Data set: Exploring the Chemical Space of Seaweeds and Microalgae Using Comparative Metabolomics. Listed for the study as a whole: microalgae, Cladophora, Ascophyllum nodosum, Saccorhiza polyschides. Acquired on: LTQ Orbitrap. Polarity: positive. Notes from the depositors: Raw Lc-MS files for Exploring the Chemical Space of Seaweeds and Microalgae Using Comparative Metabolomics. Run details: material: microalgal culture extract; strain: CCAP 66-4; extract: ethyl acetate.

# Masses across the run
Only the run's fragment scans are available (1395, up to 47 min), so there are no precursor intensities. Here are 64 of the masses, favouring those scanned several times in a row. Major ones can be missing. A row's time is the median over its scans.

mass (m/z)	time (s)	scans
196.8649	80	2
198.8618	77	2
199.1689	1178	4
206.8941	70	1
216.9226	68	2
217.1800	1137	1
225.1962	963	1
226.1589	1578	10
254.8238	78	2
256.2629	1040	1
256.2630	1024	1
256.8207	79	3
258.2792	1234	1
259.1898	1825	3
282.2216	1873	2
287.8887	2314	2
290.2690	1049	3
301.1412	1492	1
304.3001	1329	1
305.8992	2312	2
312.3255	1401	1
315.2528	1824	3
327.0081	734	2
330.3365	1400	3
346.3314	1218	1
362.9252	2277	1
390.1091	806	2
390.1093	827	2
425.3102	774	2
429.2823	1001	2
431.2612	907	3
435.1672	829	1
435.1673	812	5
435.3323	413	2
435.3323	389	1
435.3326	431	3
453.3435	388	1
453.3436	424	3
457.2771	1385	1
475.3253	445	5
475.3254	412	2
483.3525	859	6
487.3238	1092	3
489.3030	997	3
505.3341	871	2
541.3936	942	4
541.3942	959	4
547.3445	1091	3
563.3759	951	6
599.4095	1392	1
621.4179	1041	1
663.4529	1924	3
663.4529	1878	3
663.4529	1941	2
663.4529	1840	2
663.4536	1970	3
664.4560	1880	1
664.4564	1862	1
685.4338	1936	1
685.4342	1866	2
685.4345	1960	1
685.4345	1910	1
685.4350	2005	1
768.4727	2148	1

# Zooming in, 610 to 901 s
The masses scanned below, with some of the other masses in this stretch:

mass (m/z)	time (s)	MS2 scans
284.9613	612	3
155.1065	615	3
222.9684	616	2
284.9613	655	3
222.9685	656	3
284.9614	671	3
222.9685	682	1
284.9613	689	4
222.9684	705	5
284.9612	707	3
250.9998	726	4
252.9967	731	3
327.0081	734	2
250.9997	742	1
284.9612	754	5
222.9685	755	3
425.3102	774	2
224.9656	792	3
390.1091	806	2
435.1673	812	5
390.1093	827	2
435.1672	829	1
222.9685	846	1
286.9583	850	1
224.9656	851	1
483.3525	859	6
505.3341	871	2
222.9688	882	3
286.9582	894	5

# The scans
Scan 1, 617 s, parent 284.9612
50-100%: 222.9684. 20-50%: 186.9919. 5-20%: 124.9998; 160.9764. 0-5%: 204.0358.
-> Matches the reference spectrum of Tris(2-chloroethyl) phosphate. Formula C6H12Cl3O4P, ion [M+H]+, structure O=P(OCCCl)(OCCCl)OCCCl.

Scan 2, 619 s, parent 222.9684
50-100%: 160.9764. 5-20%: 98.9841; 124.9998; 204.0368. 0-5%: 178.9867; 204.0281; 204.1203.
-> Composition C4H10Cl2O4P+; not identified further. Possibly formed in the source.

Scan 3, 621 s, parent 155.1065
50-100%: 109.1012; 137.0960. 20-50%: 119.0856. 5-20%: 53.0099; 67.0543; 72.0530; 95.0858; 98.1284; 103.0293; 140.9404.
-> Composition C9H15O2+; not identified further.
Fragment ions: 67.0543 = C5H7+ | 95.0858 = C7H11+ | 109.1012 = C8H13+ | 119.0856 = C9H11+ | 137.0960 = C9H13O+

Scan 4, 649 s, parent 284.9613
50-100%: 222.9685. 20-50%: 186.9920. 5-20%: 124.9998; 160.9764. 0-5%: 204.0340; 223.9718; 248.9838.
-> Putatively Tris(2-chloroethyl) phosphate (C6H12Cl3O4P, [M+H]+): O=P(OCCCl)(OCCCl)OCCCl.
Fragment ions: 248.9838 = C6H12Cl2O4P+

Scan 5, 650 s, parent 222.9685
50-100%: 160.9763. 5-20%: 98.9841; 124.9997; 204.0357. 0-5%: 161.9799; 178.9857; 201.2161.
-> Composition C4H10Cl2O4P+; not identified further. Possibly formed in the source.

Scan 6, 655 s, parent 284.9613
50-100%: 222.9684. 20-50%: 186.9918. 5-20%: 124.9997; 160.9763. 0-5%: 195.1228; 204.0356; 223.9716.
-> Putatively Tris(2-chloroethyl) phosphate (C6H12Cl3O4P, [M+H]+): O=P(OCCCl)(OCCCl)OCCCl

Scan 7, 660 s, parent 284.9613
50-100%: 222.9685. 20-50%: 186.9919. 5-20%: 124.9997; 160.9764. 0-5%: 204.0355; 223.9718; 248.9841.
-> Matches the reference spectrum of Tris(2-chloroethyl) phosphate. Formula C6H12Cl3O4P, ion [M+H]+, structure O=P(OCCCl)(OCCCl)OCCCl.
Fragment ions: 248.9841 = C6H12Cl2O4P+

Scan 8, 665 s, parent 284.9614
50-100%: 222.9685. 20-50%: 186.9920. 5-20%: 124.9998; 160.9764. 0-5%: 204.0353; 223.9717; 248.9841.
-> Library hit: Tris(2-chloroethyl) phosphate; C6H12Cl3O4P; [M+H]+; O=P(OCCCl)(OCCCl)OCCCl.
Fragment ions: 248.9841 = C6H12Cl2O4P+

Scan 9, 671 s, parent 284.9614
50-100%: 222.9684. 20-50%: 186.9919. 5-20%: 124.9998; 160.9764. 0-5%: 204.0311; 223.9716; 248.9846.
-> Tris(2-chloroethyl) phosphate, C6H12Cl3O4P, [M+H]+, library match (level 2). SMILES O=P(OCCCl)(OCCCl)OCCCl.
Fragment ions: 248.9846 = C6H12Cl2O4P+

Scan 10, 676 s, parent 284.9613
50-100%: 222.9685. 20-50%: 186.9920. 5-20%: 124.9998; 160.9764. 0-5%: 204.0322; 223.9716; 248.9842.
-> Neutral formula C6H12Cl3O4P ([M+H]+); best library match Tris(2-chloroethyl) phosphate, SMILES O=P(OCCCl)(OCCCl)OCCCl.
Fragment ions: 248.9842 = C6H12Cl2O4P+

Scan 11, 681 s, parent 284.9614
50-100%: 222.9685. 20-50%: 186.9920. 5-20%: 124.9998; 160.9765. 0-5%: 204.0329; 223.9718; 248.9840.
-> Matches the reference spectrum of Tris(2-chloroethyl) phosphate. Formula C6H12Cl3O4P, ion [M+H]+, structure O=P(OCCCl)(OCCCl)OCCCl.
Fragment ions: 248.9840 = C6H12Cl2O4P+

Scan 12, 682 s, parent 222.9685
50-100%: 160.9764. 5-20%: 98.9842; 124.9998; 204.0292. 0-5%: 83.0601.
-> Composition C4H10Cl2O4P+; not identified further. Possibly formed in the source.

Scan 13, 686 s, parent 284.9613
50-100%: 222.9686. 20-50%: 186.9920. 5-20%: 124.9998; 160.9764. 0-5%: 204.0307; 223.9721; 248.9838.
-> Tris(2-chloroethyl) phosphate, C6H12Cl3O4P, [M+H]+, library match (level 2). SMILES O=P(OCCCl)(OCCCl)OCCCl.
Fragment ions: 248.9838 = C6H12Cl2O4P+

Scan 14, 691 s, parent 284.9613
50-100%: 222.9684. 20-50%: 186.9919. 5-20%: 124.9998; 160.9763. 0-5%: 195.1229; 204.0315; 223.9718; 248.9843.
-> C6H12Cl3O4P, seen as [M+H]+. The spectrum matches Tris(2-chloroethyl) phosphate, O=P(OCCCl)(OCCCl)OCCCl (MSI level 2).
Fragment ions: 248.9843 = C6H12Cl2O4P+

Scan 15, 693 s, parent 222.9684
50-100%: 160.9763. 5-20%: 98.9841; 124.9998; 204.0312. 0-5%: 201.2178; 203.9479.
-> Composition C4H10Cl2O4P+; not identified further. Possibly formed in the source.

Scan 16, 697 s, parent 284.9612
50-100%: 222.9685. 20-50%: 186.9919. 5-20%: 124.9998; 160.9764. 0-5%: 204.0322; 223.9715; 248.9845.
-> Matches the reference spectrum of Tris(2-chloroethyl) phosphate. Formula C6H12Cl3O4P, ion [M+H]+, structure ClCCOP(=O)(OCCCl)OCCCl.
Fragment ions: 248.9845 = C6H12Cl2O4P+

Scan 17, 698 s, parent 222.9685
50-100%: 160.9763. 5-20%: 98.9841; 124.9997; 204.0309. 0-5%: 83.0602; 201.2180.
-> Composition C4H10Cl2O4P+; not identified further. Possibly formed in the source.

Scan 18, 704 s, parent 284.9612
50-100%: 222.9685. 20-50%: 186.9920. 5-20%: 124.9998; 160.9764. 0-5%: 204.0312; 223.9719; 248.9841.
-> C6H12Cl3O4P, seen as [M+H]+. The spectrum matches Tris(2-chloroethyl) phosphate, O=P(OCCCl)(OCCCl)OCCCl (MSI level 2).
Fragment ions: 248.9841 = C6H12Cl2O4P+

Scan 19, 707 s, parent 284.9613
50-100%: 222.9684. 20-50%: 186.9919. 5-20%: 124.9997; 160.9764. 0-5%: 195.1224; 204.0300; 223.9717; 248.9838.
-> [M+H]+, C6H12Cl3O4P, O=P(OCCCl)(OCCCl)OCCCl, Tris(2-chloroethyl) phosphate [level 2].
Fragment ions: 248.9838 = C6H12Cl2O4P+

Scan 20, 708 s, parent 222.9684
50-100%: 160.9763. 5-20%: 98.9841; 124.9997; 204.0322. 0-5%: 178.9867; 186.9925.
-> Composition C4H10Cl2O4P+; not identified further. Possibly formed in the source.

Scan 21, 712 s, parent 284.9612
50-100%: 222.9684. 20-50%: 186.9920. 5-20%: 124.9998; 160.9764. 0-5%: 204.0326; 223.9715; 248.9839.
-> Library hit: Tris(2-chloroethyl) phosphate; C6H12Cl3O4P; [M+H]+; O(CCCl)P(=O)(OCCCl)OCCCl.
Fragment ions: 248.9839 = C6H12Cl2O4P+

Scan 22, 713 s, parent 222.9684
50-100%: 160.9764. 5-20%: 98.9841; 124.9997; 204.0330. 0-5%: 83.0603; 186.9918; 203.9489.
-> Composition C4H10Cl2O4P+; not identified further. Possibly formed in the source.

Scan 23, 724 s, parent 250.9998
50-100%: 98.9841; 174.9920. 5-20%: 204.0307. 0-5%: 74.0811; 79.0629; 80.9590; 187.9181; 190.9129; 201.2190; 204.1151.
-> Composition C6H14Cl2O4P+; not identified further. Possibly formed in the source.

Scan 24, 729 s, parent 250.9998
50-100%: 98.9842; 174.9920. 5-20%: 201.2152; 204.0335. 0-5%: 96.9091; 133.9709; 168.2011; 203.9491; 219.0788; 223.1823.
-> Composition C6H14Cl2O4P+; not identified further. Possibly formed in the source.

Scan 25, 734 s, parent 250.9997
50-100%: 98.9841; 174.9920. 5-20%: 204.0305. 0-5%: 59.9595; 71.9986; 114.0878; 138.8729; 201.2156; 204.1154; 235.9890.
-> Composition C6H14Cl2O4P+; not identified further. Possibly formed in the source.

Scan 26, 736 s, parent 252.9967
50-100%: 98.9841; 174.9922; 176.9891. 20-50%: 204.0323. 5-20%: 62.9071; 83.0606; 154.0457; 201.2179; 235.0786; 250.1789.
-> Likely metal adduct ion.

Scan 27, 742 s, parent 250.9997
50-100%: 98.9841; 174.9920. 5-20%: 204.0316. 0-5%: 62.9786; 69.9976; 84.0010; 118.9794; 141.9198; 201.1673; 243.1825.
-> Composition C6H14Cl2O4P+; not identified further. Possibly formed in the source.

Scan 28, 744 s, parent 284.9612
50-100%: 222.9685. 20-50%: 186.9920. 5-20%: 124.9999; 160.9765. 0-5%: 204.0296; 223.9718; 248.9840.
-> Neutral formula C6H12Cl3O4P ([M+H]+); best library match Tris(2-chloroethyl) phosphate, SMILES O=P(OCCCl)(OCCCl)OCCCl.
Fragment ions: 248.9840 = C6H12Cl2O4P+

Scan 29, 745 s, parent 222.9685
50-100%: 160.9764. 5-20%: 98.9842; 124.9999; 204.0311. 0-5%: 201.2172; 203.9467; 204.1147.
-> Composition C4H10Cl2O4P+; not identified further. Possibly formed in the source.

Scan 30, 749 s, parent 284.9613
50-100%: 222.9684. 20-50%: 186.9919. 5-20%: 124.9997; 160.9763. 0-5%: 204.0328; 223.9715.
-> C6H12Cl3O4P, seen as [M+H]+. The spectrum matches Tris(2-chloroethyl) phosphate, O=P(OCCCl)(OCCCl)OCCCl (MSI level 2).

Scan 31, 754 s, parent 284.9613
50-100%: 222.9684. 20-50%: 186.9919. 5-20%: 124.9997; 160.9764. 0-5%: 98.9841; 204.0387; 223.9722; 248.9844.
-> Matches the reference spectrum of Tris(2-chloroethyl) phosphate. Formula C6H12Cl3O4P, ion [M+H]+, structure O=P(OCCCl)(OCCCl)OCCCl.
Fragment ions: 248.9844 = C6H12Cl2O4P+

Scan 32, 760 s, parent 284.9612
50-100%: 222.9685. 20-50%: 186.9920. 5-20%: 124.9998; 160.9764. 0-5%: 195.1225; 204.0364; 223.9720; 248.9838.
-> [M+H]+, C6H12Cl3O4P, O=P(OCCCl)(OCCCl)OCCCl, Tris(2-chloroethyl) phosphate [level 2].
Fragment ions: 248.9838 = C6H12Cl2O4P+

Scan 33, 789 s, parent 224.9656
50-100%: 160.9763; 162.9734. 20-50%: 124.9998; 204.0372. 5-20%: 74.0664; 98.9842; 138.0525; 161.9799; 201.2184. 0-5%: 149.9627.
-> Likely inorganic or metal-containing ion.

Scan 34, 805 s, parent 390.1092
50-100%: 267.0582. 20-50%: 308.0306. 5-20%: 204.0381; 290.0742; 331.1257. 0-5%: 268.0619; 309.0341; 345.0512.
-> Tentative formulas, best first: C16H19F3N3O3S+, score 0.27; C16H21N3NaO5S+, score 0.11.

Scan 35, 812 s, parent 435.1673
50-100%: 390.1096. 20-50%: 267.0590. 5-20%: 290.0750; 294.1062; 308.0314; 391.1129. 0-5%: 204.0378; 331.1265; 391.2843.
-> Losses from the precursor: C2H7N to 390.1096. Tentative formulas, best first: C18H28N4NaO5S+, score 0.10.

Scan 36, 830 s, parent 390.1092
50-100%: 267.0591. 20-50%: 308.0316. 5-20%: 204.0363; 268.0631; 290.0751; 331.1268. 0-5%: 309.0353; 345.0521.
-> Tentative formulas, best first: C16H19F3N3O3S+, score 0.40.

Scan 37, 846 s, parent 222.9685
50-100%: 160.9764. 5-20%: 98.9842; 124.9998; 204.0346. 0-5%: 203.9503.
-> Ion formula probably C4H10Cl2O4P+. Likely class: Organic phosphoric acids and derivatives. Possibly formed in the source.

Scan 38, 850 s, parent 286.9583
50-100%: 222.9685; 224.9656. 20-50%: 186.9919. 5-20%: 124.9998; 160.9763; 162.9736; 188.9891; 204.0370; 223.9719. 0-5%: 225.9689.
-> Composition C6H13Cl3O4P+; not identified further. The selected precursor is its M+2 isotope peak.

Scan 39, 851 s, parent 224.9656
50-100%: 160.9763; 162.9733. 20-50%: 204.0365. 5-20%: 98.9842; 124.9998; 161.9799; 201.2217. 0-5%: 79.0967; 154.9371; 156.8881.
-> Likely inorganic or metal-containing ion.

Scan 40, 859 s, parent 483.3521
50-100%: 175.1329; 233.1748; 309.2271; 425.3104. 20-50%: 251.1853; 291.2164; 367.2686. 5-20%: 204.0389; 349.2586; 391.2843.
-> [M+H]+ of C24H50O9; best candidate, uncertain: PPG (8), CC(O)COC(C)COC(C)COC(C)COC(C)COC(C)COC(C)COC(C)CO.
Fragment ions: 175.1329 = C9H19O3+ | 233.1748 = C12H25O4+ | 251.1853 = C12H27O5+ | 291.2164 = C15H31O5+ | 309.2271 = C15H33O6+ | 349.2586 = C18H37O6+ | 367.2686 = C18H39O7+ | 425.3104 = C21H45O8+
Candidates for C24H50O9 [M+H]+, with the chance of each: 0.64 PPG (8), CC(O)COC(C)COC(C)COC(C)COC(C)COC(C)COC(C)COC(C)CO | 0.06 OCCCOCCCOCCCOCCCOCCCOCCCOCCCOCCCO | 0.30 something else

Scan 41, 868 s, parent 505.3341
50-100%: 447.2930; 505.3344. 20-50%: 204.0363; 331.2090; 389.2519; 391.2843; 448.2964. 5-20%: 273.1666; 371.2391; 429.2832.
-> [M+Na]+ of C24H50O9; best candidate, uncertain: PPG (8), CC(O)COC(C)COC(C)COC(C)COC(C)COC(C)COC(C)COC(C)CO. Likely class: Organooxygen compounds. Another ion of the same compound would help confirm this.
Fragment ions: 273.1666 = C12H26NaO5+ | 331.2090 = C15H32NaO6+ | 389.2519 = C18H38NaO7+ | 429.2832 = C21H42NaO7+ | 447.2930 = C21H44NaO8+ | 505.3344 = C24H50NaO9+ (precursor)

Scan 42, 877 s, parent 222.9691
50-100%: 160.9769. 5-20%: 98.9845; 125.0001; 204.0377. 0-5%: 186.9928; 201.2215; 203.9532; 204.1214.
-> Composition C4H10Cl2O4P+; not identified further. Possibly formed in the source.

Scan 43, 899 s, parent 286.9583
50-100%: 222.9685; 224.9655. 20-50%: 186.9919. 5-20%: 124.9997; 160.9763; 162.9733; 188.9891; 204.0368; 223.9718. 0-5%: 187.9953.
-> Likely inorganic or metal-containing ion.

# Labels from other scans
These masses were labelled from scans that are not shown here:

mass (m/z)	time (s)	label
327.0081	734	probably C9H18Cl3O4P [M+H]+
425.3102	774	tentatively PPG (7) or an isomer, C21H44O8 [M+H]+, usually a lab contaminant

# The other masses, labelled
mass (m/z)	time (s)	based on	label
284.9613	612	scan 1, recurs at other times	putatively Tris(2-chloroethyl) phosphate, C6H12Cl3O4P [M+H]+, usually a lab contaminant (perhaps background, or a peak's tail)
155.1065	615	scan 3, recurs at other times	C9H15O2+ (perhaps background, or a peak's tail)
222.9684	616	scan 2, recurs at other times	probably C4H10Cl2O4P+ (perhaps background, or a peak's tail)
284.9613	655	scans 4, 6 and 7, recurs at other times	putatively Tris(2-chloroethyl) phosphate, C6H12Cl3O4P [M+H]+, usually a lab contaminant (perhaps background, or a peak's tail)
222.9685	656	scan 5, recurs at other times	probably C4H10Cl2O4P+ (perhaps background, or a peak's tail)
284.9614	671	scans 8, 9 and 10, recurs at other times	putatively Tris(2-chloroethyl) phosphate, C6H12Cl3O4P [M+H]+, usually a lab contaminant (perhaps background, or a peak's tail)
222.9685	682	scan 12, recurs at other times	probably C4H10Cl2O4P+ (perhaps background, or a peak's tail)
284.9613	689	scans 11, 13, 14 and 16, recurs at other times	putatively Tris(2-chloroethyl) phosphate, C6H12Cl3O4P [M+H]+, usually a lab contaminant (perhaps background, or a peak's tail)
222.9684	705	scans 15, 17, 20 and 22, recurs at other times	probably C4H10Cl2O4P+ (perhaps background, or a peak's tail)
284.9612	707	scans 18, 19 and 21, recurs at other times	putatively Tris(2-chloroethyl) phosphate, C6H12Cl3O4P [M+H]+, usually a lab contaminant (perhaps background, or a peak's tail)
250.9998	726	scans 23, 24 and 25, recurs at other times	probably C6H14Cl2O4P+ (perhaps background, or a peak's tail)
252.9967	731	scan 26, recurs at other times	probably a metal adduct ion (perhaps background, or a peak's tail)
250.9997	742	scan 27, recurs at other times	probably C6H14Cl2O4P+ (perhaps background, or a peak's tail)
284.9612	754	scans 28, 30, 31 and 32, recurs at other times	putatively Tris(2-chloroethyl) phosphate, C6H12Cl3O4P [M+H]+, usually a lab contaminant (perhaps background, or a peak's tail)
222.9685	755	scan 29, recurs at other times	probably C4H10Cl2O4P+ (perhaps background, or a peak's tail)
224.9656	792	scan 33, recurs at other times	probably an inorganic or metal-containing ion (perhaps background, or a peak's tail)
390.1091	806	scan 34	no label
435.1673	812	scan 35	no label
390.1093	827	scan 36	no label
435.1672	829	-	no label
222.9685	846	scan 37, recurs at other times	tentatively C4H10Cl2O4P+ (perhaps background, or a peak's tail)
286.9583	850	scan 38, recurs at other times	perhaps an isotope peak of C6H13Cl3O4P+ (perhaps background, or a peak's tail)
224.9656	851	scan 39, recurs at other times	probably an inorganic or metal-containing ion (perhaps background, or a peak's tail)
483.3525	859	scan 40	tentatively PPG (8), C24H50O9 [M+H]+, usually a lab contaminant
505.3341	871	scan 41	tentatively PPG (8), C24H50O9 [M+Na]+, usually a lab contaminant
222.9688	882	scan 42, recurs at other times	probably C4H10Cl2O4P+ (perhaps background, or a peak's tail)
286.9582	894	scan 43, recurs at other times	probably an inorganic or metal-containing ion (perhaps background, or a peak's tail)